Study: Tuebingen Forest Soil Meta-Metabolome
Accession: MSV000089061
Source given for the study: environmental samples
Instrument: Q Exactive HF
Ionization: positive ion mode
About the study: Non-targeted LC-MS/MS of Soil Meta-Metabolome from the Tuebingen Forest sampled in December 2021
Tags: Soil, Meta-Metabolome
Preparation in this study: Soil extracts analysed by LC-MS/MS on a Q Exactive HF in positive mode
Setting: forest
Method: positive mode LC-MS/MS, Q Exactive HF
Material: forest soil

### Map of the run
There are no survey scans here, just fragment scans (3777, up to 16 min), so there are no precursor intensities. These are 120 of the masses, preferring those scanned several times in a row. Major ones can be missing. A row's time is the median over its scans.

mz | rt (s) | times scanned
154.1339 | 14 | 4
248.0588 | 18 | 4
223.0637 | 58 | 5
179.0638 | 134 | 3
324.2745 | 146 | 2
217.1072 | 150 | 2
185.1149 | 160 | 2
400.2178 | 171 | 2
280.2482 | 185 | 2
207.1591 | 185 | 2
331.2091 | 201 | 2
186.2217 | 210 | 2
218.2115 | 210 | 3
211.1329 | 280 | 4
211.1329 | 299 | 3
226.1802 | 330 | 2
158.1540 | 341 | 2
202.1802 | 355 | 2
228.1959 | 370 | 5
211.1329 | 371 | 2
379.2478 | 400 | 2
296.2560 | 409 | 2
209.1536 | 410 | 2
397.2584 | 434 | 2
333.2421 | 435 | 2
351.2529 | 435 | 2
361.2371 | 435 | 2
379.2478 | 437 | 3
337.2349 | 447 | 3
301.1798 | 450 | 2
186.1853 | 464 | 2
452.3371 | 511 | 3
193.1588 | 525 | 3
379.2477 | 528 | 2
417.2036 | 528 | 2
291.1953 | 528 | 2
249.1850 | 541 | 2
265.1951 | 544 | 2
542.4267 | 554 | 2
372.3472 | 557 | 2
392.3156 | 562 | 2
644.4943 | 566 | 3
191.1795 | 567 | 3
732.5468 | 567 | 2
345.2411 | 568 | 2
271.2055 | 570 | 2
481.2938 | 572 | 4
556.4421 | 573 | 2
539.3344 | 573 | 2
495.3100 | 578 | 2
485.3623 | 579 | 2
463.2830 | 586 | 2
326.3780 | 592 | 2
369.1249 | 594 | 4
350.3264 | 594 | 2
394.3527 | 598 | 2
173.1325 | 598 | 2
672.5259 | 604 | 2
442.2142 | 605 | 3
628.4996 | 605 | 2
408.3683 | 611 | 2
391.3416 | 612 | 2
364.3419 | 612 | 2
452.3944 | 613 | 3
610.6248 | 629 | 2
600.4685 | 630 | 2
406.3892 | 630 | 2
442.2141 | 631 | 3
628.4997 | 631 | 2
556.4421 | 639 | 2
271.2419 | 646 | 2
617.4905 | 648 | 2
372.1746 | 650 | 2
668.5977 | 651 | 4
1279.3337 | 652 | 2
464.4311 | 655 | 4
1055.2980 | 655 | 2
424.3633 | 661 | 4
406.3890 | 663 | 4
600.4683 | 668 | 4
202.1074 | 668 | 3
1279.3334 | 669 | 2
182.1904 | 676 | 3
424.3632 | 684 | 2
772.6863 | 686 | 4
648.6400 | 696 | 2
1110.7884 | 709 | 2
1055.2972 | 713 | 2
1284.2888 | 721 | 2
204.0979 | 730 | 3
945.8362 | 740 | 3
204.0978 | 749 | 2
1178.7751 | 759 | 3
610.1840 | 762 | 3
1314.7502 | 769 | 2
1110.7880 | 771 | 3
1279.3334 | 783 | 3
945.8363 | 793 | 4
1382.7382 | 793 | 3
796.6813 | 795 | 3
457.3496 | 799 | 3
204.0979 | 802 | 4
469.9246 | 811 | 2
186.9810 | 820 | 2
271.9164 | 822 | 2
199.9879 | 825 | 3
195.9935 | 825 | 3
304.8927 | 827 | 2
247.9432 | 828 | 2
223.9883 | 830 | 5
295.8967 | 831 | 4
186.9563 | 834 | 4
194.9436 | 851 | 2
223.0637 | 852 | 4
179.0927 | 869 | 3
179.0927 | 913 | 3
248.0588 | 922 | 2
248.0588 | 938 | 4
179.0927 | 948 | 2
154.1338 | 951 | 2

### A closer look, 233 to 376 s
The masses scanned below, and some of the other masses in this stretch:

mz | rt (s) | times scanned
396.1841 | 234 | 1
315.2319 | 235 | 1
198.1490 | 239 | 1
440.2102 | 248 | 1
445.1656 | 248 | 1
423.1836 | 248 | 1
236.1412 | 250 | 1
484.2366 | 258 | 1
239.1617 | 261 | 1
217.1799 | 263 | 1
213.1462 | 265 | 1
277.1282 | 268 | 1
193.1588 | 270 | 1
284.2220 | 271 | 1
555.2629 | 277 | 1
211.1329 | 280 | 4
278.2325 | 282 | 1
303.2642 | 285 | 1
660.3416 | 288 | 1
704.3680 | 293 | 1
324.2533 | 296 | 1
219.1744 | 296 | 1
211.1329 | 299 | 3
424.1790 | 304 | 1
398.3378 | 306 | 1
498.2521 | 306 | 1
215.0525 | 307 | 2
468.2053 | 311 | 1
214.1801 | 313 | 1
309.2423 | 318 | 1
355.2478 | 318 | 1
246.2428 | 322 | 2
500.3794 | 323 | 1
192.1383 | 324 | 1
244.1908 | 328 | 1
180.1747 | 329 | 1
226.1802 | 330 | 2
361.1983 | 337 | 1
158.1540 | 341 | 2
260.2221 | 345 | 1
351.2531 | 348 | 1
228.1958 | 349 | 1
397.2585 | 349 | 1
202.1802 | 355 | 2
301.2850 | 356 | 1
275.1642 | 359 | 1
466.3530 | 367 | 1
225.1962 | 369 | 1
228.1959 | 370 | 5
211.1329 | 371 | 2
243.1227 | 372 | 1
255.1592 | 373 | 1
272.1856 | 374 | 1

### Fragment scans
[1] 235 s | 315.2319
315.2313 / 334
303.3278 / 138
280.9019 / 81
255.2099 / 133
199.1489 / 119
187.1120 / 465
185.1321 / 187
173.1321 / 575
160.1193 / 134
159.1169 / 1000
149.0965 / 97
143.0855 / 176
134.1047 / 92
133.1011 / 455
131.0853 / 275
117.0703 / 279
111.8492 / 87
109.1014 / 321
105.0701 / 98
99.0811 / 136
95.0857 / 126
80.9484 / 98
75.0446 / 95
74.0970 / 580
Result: Tentatively Methyl dehydroabietate, COC(=O)C1(C)CCCC2(C)c3ccc(C(C)C)cc3CCC12 or a related isomer (C21H30O2, [M+H]+). Confidence 0.50. Class: Prenol lipids.
Chance of each structure for C21H30O2 [M+H]+:
Methyl dehydroabietate, COC(=O)C1(C)CCCC2(C)c3ccc(C(C)C)cc3CCC12, p=27%
something else, p=73%
Assigned peaks:
75.0446 = C3H7O2+
95.0857 = C7H11+
99.0811 = C6H11O+
105.0701 = C8H9+
109.1014 = C8H13+
117.0703 = C9H9+
131.0853 = C10H11+
133.1011 = C10H13+
143.0855 = C11H11+
149.0965 = C10H13O+
159.1169 = C12H15+
173.1321 = C13H17+
185.1321 = C14H17+
187.1120 = C13H15O+
199.1489 = C15H19+
315.2313 = precursor

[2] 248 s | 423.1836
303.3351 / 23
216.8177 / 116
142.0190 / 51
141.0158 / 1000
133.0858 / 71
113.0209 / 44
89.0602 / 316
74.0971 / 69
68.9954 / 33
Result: Small ions: 133.0858 C6H13O3+, 89.0602 C4H9O2+, 74.0971 C4H12N+. Commonly read as 89.0602 (polyethylene glycol unit), though other structures fit.

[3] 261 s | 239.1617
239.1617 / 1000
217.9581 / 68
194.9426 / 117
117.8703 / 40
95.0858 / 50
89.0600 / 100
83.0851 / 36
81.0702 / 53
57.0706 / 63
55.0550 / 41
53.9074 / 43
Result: The ion is C12H24NaO3+. This ion alone may not settle the call. Confidence 0.96.
Assigned peaks:
55.0550 = C4H7+
57.0706 = C4H9+
81.0702 = C6H9+
83.0851 = C6H11+
95.0858 = C7H11+
239.1617 = precursor

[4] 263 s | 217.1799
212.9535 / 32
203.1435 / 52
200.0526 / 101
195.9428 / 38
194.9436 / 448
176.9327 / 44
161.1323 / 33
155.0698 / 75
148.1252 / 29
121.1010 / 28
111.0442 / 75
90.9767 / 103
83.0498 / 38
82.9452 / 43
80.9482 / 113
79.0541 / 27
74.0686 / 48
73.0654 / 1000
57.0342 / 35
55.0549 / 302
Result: The ion is C12H25O3+. Confidence 0.98.
Assigned peaks:
55.0549 = C4H7+
73.0654 = C4H9O+

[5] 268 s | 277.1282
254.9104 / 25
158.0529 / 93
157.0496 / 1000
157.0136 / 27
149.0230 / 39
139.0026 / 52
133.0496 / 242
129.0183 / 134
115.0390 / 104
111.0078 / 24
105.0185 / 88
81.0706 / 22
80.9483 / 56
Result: C12H20O7, seen as [M+H]+; assigned to Triethyl citrate, CCOC(=O)CC(O)(CC(=O)OCC)C(=O)OCC. Confidence 0.93. Class: Carboxylic acids and derivatives.
Chance of each structure for C12H20O7 [M+H]+:
Triethyl citrate, CCOC(=O)CC(O)(CC(=O)OCC)C(=O)OCC, p=93%
something else, p=7%
Assigned peaks:
105.0185 = C3H5O4+
115.0390 = C5H7O3+
129.0183 = C5H5O4+
133.0496 = C5H9O4+
157.0496 = C7H9O4+

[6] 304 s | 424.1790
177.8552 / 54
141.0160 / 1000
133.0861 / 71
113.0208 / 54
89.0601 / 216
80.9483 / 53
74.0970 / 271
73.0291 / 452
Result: Small ions: 133.0861 C6H13O3+, 89.0601 C4H9O2+, 74.0970 C4H12N+. Commonly read as 89.0601 (polyethylene glycol unit), though other structures fit.

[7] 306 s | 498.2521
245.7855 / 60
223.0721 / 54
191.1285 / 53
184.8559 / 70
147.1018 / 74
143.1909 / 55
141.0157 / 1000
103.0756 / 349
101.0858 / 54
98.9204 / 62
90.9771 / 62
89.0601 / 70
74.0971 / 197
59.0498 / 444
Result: Small ions: 147.1018 C7H15O3+, 103.0756 C5H11O2+, 89.0601 C4H9O2+, 74.0971 C4H12N+.

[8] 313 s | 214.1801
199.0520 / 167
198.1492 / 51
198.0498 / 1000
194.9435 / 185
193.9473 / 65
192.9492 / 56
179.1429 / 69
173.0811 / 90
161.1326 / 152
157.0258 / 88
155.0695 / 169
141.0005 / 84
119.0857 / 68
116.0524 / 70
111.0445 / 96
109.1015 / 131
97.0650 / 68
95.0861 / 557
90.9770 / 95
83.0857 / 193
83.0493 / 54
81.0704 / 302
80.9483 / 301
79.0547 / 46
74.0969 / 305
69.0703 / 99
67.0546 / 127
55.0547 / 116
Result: Tentative composition C12H24NO2+. Confidence 0.89.
Assigned peaks:
55.0547 = C4H7+
67.0546 = C5H7+
69.0703 = C5H9+
74.0969 = C4H12N+
79.0547 = C6H7+
81.0704 = C6H9+
83.0493 = C5H7O+
83.0857 = C6H11+
95.0861 = C7H11+
97.0650 = C6H9O+
109.1015 = C8H13+
111.0445 = C6H7O2+
119.0857 = C9H11+
161.1326 = C12H17+ (2 H2O + NH3 lost)
179.1429 = C12H19O+ (H2O + NH3 lost)
198.1492 = C11H20NO2+ (CH4 lost)

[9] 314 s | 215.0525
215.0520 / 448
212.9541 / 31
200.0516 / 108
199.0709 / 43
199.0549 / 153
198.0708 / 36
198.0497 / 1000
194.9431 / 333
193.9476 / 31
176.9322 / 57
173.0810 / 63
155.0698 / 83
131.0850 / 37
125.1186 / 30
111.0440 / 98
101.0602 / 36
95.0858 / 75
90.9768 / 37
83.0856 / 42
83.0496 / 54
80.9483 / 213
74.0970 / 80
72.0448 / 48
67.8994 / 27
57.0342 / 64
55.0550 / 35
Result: Small ions: 83.0496 C5H7O+.

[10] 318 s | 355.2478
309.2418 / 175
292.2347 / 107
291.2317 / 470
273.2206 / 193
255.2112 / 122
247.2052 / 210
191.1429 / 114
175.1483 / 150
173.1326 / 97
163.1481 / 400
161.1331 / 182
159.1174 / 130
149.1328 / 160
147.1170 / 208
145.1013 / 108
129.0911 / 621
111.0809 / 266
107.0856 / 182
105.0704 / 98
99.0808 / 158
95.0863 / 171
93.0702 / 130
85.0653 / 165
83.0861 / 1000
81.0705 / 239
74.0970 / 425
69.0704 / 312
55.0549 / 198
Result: Likely formula C20H34O5 ([M+H]+, ion C20H35O5+). Confidence 0.85.
Assigned peaks:
55.0549 = C4H7+
69.0704 = C5H9+
81.0705 = C6H9+
83.0861 = C6H11+
85.0653 = C5H9O+
93.0702 = C7H9+
95.0863 = C7H11+
99.0808 = C6H11O+
105.0704 = C8H9+
107.0856 = C8H11+
111.0809 = C7H11O+
129.0911 = C7H13O2+
145.1013 = C11H13+
147.1170 = C11H15+
149.1328 = C11H17+
159.1174 = C12H15+
161.1331 = C12H17+
163.1481 = C12H19+
173.1326 = C13H17+
175.1483 = C13H19+
191.1429 = C13H19O+
247.2052 = C17H27O+
255.2112 = C19H27+
291.2317 = C19H31O2+ (CH2O2 + H2O lost)

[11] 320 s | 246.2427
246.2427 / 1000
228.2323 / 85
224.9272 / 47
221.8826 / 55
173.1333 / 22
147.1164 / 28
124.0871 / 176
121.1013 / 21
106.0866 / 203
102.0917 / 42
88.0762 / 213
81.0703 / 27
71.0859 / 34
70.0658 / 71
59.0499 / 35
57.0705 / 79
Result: The ion is C14H32NO2+. Confidence 1.00. Class: Fatty Acyls.
Assigned peaks:
57.0705 = C4H9+
59.0499 = C3H7O+
71.0859 = C5H11+
81.0703 = C6H9+
121.1013 = C9H13+
228.2323 = C14H30NO+ (H2O lost)
246.2427 = precursor

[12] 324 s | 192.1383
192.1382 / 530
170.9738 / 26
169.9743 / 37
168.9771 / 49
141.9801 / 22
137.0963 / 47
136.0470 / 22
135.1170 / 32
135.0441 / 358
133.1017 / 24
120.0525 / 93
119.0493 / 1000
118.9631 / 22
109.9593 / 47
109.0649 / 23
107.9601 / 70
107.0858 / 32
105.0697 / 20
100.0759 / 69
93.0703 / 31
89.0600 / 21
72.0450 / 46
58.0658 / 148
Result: [M+H]+ of C12H17NO, probably DEET, CCN(CC)C(=O)c1cccc(C)c1. Confidence 0.87. Class: Benzene and substituted derivatives.
Chance of each structure for C12H17NO [M+H]+:
DEET, CCN(CC)C(=O)c1cccc(C)c1, p=87%
N,N-diethyl-4-methylbenzamide, CCN(CC)C(=O)c1ccc(C)cc1, p=3%
something else, p=10%
Assigned peaks:
58.0658 = C3H8N+
72.0450 = C3H6NO+
100.0759 = C5H10NO+ (piece *C(=O)N(CC)CC)
119.0493 = C8H7O+ (piece *C(=O)c1cccc(C)c1)
137.0963 = C9H13O+ (C3H5N lost)
192.1382 = precursor

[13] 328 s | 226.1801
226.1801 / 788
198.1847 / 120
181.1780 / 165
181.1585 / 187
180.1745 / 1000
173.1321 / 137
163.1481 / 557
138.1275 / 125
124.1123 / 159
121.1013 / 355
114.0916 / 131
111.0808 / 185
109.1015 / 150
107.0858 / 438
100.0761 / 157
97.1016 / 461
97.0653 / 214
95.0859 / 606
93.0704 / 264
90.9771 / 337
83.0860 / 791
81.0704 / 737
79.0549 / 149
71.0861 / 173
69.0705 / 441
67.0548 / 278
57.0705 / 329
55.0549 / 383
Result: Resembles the [M+H-H2O]+ spectrum of FA 13:1;O2 (m/z 227.1642); the precursor differs by +HN -O. Ion formula C13H24NO2+. Reads as O replaced by NH (such as acid to amide). The formula is firmer than the structure.
Assigned peaks:
55.0549 = C4H7+
57.0705 = C4H9+
67.0548 = C5H7+
69.0705 = C5H9+
71.0861 = C5H11+
79.0549 = C6H7+
81.0704 = C6H9+
83.0860 = C6H11+
93.0704 = C7H9+
95.0859 = C7H11+
97.0653 = C6H9O+
97.1016 = C7H13+
100.0761 = C5H10NO+
107.0858 = C8H11+
109.1015 = C8H13+
111.0808 = C7H11O+
114.0916 = C6H12NO+
121.1013 = C9H13+
124.1123 = C8H14N+
138.1275 = C9H16N+ (C4H8O2 lost)
163.1481 = C12H19+ (CH5NO2 lost)
180.1745 = C12H22N+ (CH2O2 lost)
181.1585 = C12H21O+ (CH3NO lost)
226.1801 = precursor

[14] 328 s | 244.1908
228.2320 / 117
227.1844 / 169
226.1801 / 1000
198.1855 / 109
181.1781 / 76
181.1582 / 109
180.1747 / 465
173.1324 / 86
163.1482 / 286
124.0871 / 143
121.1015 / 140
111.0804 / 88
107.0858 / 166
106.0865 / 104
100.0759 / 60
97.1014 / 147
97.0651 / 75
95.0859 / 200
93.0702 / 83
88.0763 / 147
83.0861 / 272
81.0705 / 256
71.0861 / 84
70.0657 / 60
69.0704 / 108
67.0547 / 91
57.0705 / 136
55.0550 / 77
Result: Likely formula C13H25NO3 ([M+H]+, ion C13H26NO3+). Confidence 0.96. Class: Fatty Acyls.
Chance of each structure for C13H25NO3 [M+H]+:
13-amino-13-oxotridecanoic acid, NC(=O)CCCCCCCCCCCC(=O)O (in silico), p=21%
something else, p=79%
Assigned peaks:
55.0550 = C4H7+
57.0705 = C4H9+
67.0547 = C5H7+
69.0704 = C5H9+
70.0657 = C4H8N+
71.0861 = C5H11+
81.0705 = C6H9+
83.0861 = C6H11+
88.0763 = C4H10NO+
93.0702 = C7H9+
95.0859 = C7H11+
97.0651 = C6H9O+
97.1014 = C7H13+
100.0759 = C5H10NO+
106.0865 = C4H12NO2+
107.0858 = C8H11+
111.0804 = C7H11O+
121.1015 = C9H13+
163.1482 = C12H19+
173.1324 = C13H17+
180.1747 = C12H22N+ (CH2O2 + H2O lost)
181.1582 = C12H21O+ (CH5NO2 lost)
198.1855 = C12H24NO+ (CH2O2 lost)
226.1801 = C13H24NO2+ (H2O lost)

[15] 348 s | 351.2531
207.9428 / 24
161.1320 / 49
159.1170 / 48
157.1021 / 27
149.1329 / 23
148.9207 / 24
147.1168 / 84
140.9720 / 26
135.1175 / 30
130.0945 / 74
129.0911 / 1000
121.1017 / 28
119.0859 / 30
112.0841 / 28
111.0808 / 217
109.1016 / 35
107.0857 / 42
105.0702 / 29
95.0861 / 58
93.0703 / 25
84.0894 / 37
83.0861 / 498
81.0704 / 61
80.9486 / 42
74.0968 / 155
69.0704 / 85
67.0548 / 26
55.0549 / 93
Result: Likely formula C21H34O4 ([M+H]+, ion C21H35O4+). Confidence 0.93.
Assigned peaks:
55.0549 = C4H7+
69.0704 = C5H9+
81.0704 = C6H9+
83.0861 = C6H11+
95.0861 = C7H11+
107.0857 = C8H11+
111.0808 = C7H11O+
129.0911 = C7H13O2+
147.1168 = C11H15+
159.1170 = C12H15+
161.1320 = C12H17+

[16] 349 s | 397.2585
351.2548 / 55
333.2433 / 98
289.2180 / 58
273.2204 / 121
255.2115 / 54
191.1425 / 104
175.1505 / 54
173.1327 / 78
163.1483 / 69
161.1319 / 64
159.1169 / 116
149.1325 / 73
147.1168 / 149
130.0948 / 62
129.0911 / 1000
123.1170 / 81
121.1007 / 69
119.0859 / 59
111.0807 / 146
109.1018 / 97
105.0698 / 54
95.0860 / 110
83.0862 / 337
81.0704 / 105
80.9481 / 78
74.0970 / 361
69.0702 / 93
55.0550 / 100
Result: Tentative composition C22H37O6+. Confidence 0.78.
Assigned peaks:
55.0550 = C4H7+
69.0702 = C5H9+
81.0704 = C6H9+
83.0862 = C6H11+
95.0860 = C7H11+
105.0698 = C8H9+
109.1018 = C8H13+
111.0807 = C7H11O+
119.0859 = C9H11+
121.1007 = C9H13+
123.1170 = C9H15+
129.0911 = C7H13O2+
147.1168 = C11H15+
149.1325 = C11H17+
159.1169 = C12H15+
161.1319 = C12H17+
163.1483 = C12H19+
173.1327 = C13H17+
191.1425 = C13H19O+
255.2115 = C19H27+
333.2433 = C21H33O3+ (CH2O2 + H2O lost)
351.2548 = C21H35O4+ (CH2O2 lost)

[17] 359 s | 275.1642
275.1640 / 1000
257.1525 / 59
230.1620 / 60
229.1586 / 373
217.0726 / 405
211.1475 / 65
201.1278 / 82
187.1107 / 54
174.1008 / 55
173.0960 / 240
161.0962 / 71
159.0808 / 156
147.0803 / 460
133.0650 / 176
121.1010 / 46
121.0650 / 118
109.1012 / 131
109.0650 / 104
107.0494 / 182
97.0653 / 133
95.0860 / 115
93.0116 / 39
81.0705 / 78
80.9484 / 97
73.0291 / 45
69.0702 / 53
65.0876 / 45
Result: Likely formula C17H22O3 ([M+H]+, ion C17H23O3+). Confidence 0.96. Class: Prenol lipids.
Chance of each structure for C17H22O3 [M+H]+:
Podocarpic acid, CC1(C(=O)O)CCCC2(C)c3cc(O)ccc3CCC12, p=54%
13-Hydroxy-8,11,13-podocarpatrien-18-oic acid, CC1(C(=O)O)CCCC2(C)c3ccc(O)cc3CCC12, p=9%
CC12CCC(=O)C=C1CCC1C2=CCCC1(C)C(=O)O, p=7%
something else, p=30%
Assigned peaks:
69.0702 = C5H9+
73.0291 = C3H5O2+
81.0705 = C6H9+
95.0860 = C7H11+
97.0653 = C6H9O+
107.0494 = C7H7O+
109.0650 = C7H9O+
109.1012 = C8H13+
121.0650 = C8H9O+
121.1010 = C9H13+
133.0650 = C9H9O+
147.0803 = C10H11O+
159.0808 = C11H11O+
161.0962 = C11H13O+
173.0960 = C12H13O+
201.1278 = C14H17O+ (C3H6O2 lost)
229.1586 = C16H21O+ (CH2O2 lost)
275.1640 = precursor

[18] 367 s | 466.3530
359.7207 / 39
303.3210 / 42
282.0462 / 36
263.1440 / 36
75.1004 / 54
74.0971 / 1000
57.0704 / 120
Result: Ranked ion formulas (unconfirmed): C27H48NO5+, score 0.66. If right, neutral C27H47NO5, [M+H]+. Assuming C27H48NO5+: fragments: 74.0971 C4H12N+, 57.0704 C4H9+.

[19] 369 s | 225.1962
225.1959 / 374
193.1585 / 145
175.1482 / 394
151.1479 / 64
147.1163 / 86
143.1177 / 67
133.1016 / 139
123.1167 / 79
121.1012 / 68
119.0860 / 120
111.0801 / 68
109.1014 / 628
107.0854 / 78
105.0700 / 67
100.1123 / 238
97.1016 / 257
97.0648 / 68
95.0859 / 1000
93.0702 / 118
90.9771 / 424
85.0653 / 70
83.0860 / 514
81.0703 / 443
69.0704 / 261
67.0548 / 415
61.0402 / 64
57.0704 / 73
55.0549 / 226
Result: Likely formula C13H24N2O ([M+H]+, ion C13H25N2O+). This scan alone may not settle the call. Confidence 0.92.
Assigned peaks:
55.0549 = C4H7+
57.0704 = C4H9+
67.0548 = C5H7+
69.0704 = C5H9+
81.0703 = C6H9+
83.0860 = C6H11+
85.0653 = C5H9O+
93.0702 = C7H9+
95.0859 = C7H11+
97.0648 = C6H9O+
97.1016 = C7H13+
100.1123 = C6H14N+
105.0700 = C8H9+
107.0854 = C8H11+
109.1014 = C8H13+
111.0801 = C7H11O+
119.0860 = C9H11+
121.1012 = C9H13+
123.1167 = C9H15+
133.1016 = C10H13+
143.1177 = C7H15N2O+ (C6H10 lost)
147.1163 = C11H15+
151.1479 = C11H19+ (C2H6N2O lost)
225.1959 = precursor

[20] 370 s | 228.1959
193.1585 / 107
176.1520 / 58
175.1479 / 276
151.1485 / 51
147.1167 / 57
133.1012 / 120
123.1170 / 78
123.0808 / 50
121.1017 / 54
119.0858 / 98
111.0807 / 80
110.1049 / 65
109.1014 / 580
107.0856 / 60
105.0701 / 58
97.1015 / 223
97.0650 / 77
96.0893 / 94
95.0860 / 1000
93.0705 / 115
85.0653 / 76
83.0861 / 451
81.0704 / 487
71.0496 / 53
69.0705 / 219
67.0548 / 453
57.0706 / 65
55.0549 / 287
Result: The ion is C13H26NO2+. Confidence 1.00.
Assigned peaks:
55.0549 = C4H7+
57.0706 = C4H9+
67.0548 = C5H7+
69.0705 = C5H9+
71.0496 = C4H7O+
81.0704 = C6H9+
83.0861 = C6H11+
85.0653 = C5H9O+
93.0705 = C7H9+
95.0860 = C7H11+
97.0650 = C6H9O+
97.1015 = C7H13+
105.0701 = C8H9+
107.0856 = C8H11+
109.1014 = C8H13+
111.0807 = C7H11O+
119.0858 = C9H11+
121.1017 = C9H13+
123.0808 = C8H11O+
123.1170 = C9H15+
133.1012 = C10H13+
147.1167 = C11H15+
151.1485 = C11H19+ (C2H7NO2 lost)
175.1479 = C13H19+ (2 H2O + NH3 lost)
193.1585 = C13H21O+ (H2O + NH3 lost)

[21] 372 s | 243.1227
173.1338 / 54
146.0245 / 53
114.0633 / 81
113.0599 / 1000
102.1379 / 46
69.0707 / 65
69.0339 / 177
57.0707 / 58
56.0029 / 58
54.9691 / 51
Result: Tentatively C=C(C)C(=O)OCCOCCOC(=O)C(=C)C (C12H18O5, [M+H]+). Confidence 0.65.
Chance of each structure for C12H18O5 [M+H]+:
C=C(C)C(=O)OCCOCCOC(=O)C(=C)C, p=65%
something else, p=35%
Assigned peaks:
57.0707 = C4H9+
69.0339 = C4H5O+
69.0707 = C5H9+
113.0599 = C6H9O2+

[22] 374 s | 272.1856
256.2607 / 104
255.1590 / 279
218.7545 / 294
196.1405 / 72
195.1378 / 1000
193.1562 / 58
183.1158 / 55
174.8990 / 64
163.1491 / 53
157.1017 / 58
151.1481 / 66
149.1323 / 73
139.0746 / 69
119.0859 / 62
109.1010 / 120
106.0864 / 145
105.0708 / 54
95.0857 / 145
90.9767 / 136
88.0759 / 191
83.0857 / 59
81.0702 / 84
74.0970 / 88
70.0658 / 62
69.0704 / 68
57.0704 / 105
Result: Likely formula C14H22O4 ([M+NH4]+, ion C14H26NO4+). Confidence 0.98.
Assigned peaks:
57.0704 = C4H9+
69.0704 = C5H9+
81.0702 = C6H9+
83.0857 = C6H11+
95.0857 = C7H11+
105.0708 = C8H9+
109.1010 = C8H13+
119.0859 = C9H11+
149.1323 = C11H17+
151.1481 = C11H19+
157.1017 = C12H13+
163.1491 = C12H19+
195.1378 = C12H19O2+ (C2H7NO2 lost)
255.1590 = C14H23O4+ (NH3 lost)

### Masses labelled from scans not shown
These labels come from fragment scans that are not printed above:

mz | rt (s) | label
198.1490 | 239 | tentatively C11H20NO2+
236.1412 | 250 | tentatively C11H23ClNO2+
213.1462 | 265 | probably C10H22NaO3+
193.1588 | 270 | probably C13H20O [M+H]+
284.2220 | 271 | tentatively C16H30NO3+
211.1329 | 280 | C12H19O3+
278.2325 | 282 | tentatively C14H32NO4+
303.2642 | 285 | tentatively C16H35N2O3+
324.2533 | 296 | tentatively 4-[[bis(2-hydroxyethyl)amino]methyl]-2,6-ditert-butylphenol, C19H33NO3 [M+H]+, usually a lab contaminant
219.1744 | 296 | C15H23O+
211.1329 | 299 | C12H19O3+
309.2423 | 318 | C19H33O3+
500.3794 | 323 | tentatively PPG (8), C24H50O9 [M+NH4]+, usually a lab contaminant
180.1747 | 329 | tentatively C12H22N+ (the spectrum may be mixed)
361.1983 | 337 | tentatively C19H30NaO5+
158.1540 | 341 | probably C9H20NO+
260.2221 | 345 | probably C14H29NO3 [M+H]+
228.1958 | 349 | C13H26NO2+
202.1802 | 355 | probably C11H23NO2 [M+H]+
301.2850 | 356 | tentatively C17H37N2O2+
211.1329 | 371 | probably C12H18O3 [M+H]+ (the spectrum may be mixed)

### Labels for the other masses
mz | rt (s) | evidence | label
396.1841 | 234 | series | likely a PEG-type polymer or detergent, one of a series with steps of C2H4O
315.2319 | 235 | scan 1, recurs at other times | tentatively Methyl dehydroabietate or an isomer, C21H30O2 [M+H]+ (perhaps background, or a peak's tail)
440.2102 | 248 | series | likely a PEG-type polymer or detergent, one of a series with steps of C2H4O
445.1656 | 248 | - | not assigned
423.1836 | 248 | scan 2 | not assigned
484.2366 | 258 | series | likely a PEG-type polymer or detergent, one of a series with steps of C2H4O
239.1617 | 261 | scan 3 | probably C12H24NaO3+
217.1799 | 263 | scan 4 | C12H25O3+
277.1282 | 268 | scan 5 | Triethyl citrate, C12H20O7 [M+H]+, usually a lab contaminant
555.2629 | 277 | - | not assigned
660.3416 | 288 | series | likely a PEG-type polymer or detergent, one of a series with steps of C2H4O
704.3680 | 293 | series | likely a PEG-type polymer or detergent, one of a series with steps of C2H4O
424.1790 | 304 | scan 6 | not assigned
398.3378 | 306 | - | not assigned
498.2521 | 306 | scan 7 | not assigned
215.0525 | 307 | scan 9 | not assigned
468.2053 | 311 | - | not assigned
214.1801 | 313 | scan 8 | tentatively C12H24NO2+
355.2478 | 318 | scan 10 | probably C20H34O5 [M+H]+
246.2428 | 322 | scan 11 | C14H32NO2+
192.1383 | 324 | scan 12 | likely DEET, C12H17NO [M+H]+
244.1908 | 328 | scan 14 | probably C13H25NO3 [M+H]+
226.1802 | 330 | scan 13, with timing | probably [M+H-H2O]+ of the molecule that gives 244.1908 (C13H25NO3)
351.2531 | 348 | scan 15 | probably C21H34O4 [M+H]+
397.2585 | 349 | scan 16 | tentatively C22H37O6+
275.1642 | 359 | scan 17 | probably C17H22O3 [M+H]+
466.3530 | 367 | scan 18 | not assigned
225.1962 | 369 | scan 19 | probably C13H24N2O [M+H]+
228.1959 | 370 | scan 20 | C13H26NO2+
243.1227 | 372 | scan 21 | tentatively C=C(C)C(=O)OCCOCCOC(=O)C(=C)C, C12H18O5 [M+H]+, usually a lab contaminant
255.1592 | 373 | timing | probably [M+H]+ of the molecule that gives 272.1856 (C14H22O4)
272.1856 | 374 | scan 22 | probably C14H22O4 [M+NH4]+

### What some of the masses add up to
- At 328 s, 2 masses probably come from one molecule, C13H25NO3: 244.1908 [M+H]+ and 226.1802 [M+H-H2O]+.
- At 374 s, 2 masses probably come from one molecule, C14H22O4: 272.1856 [M+NH4]+ and 255.1592 [M+H]+.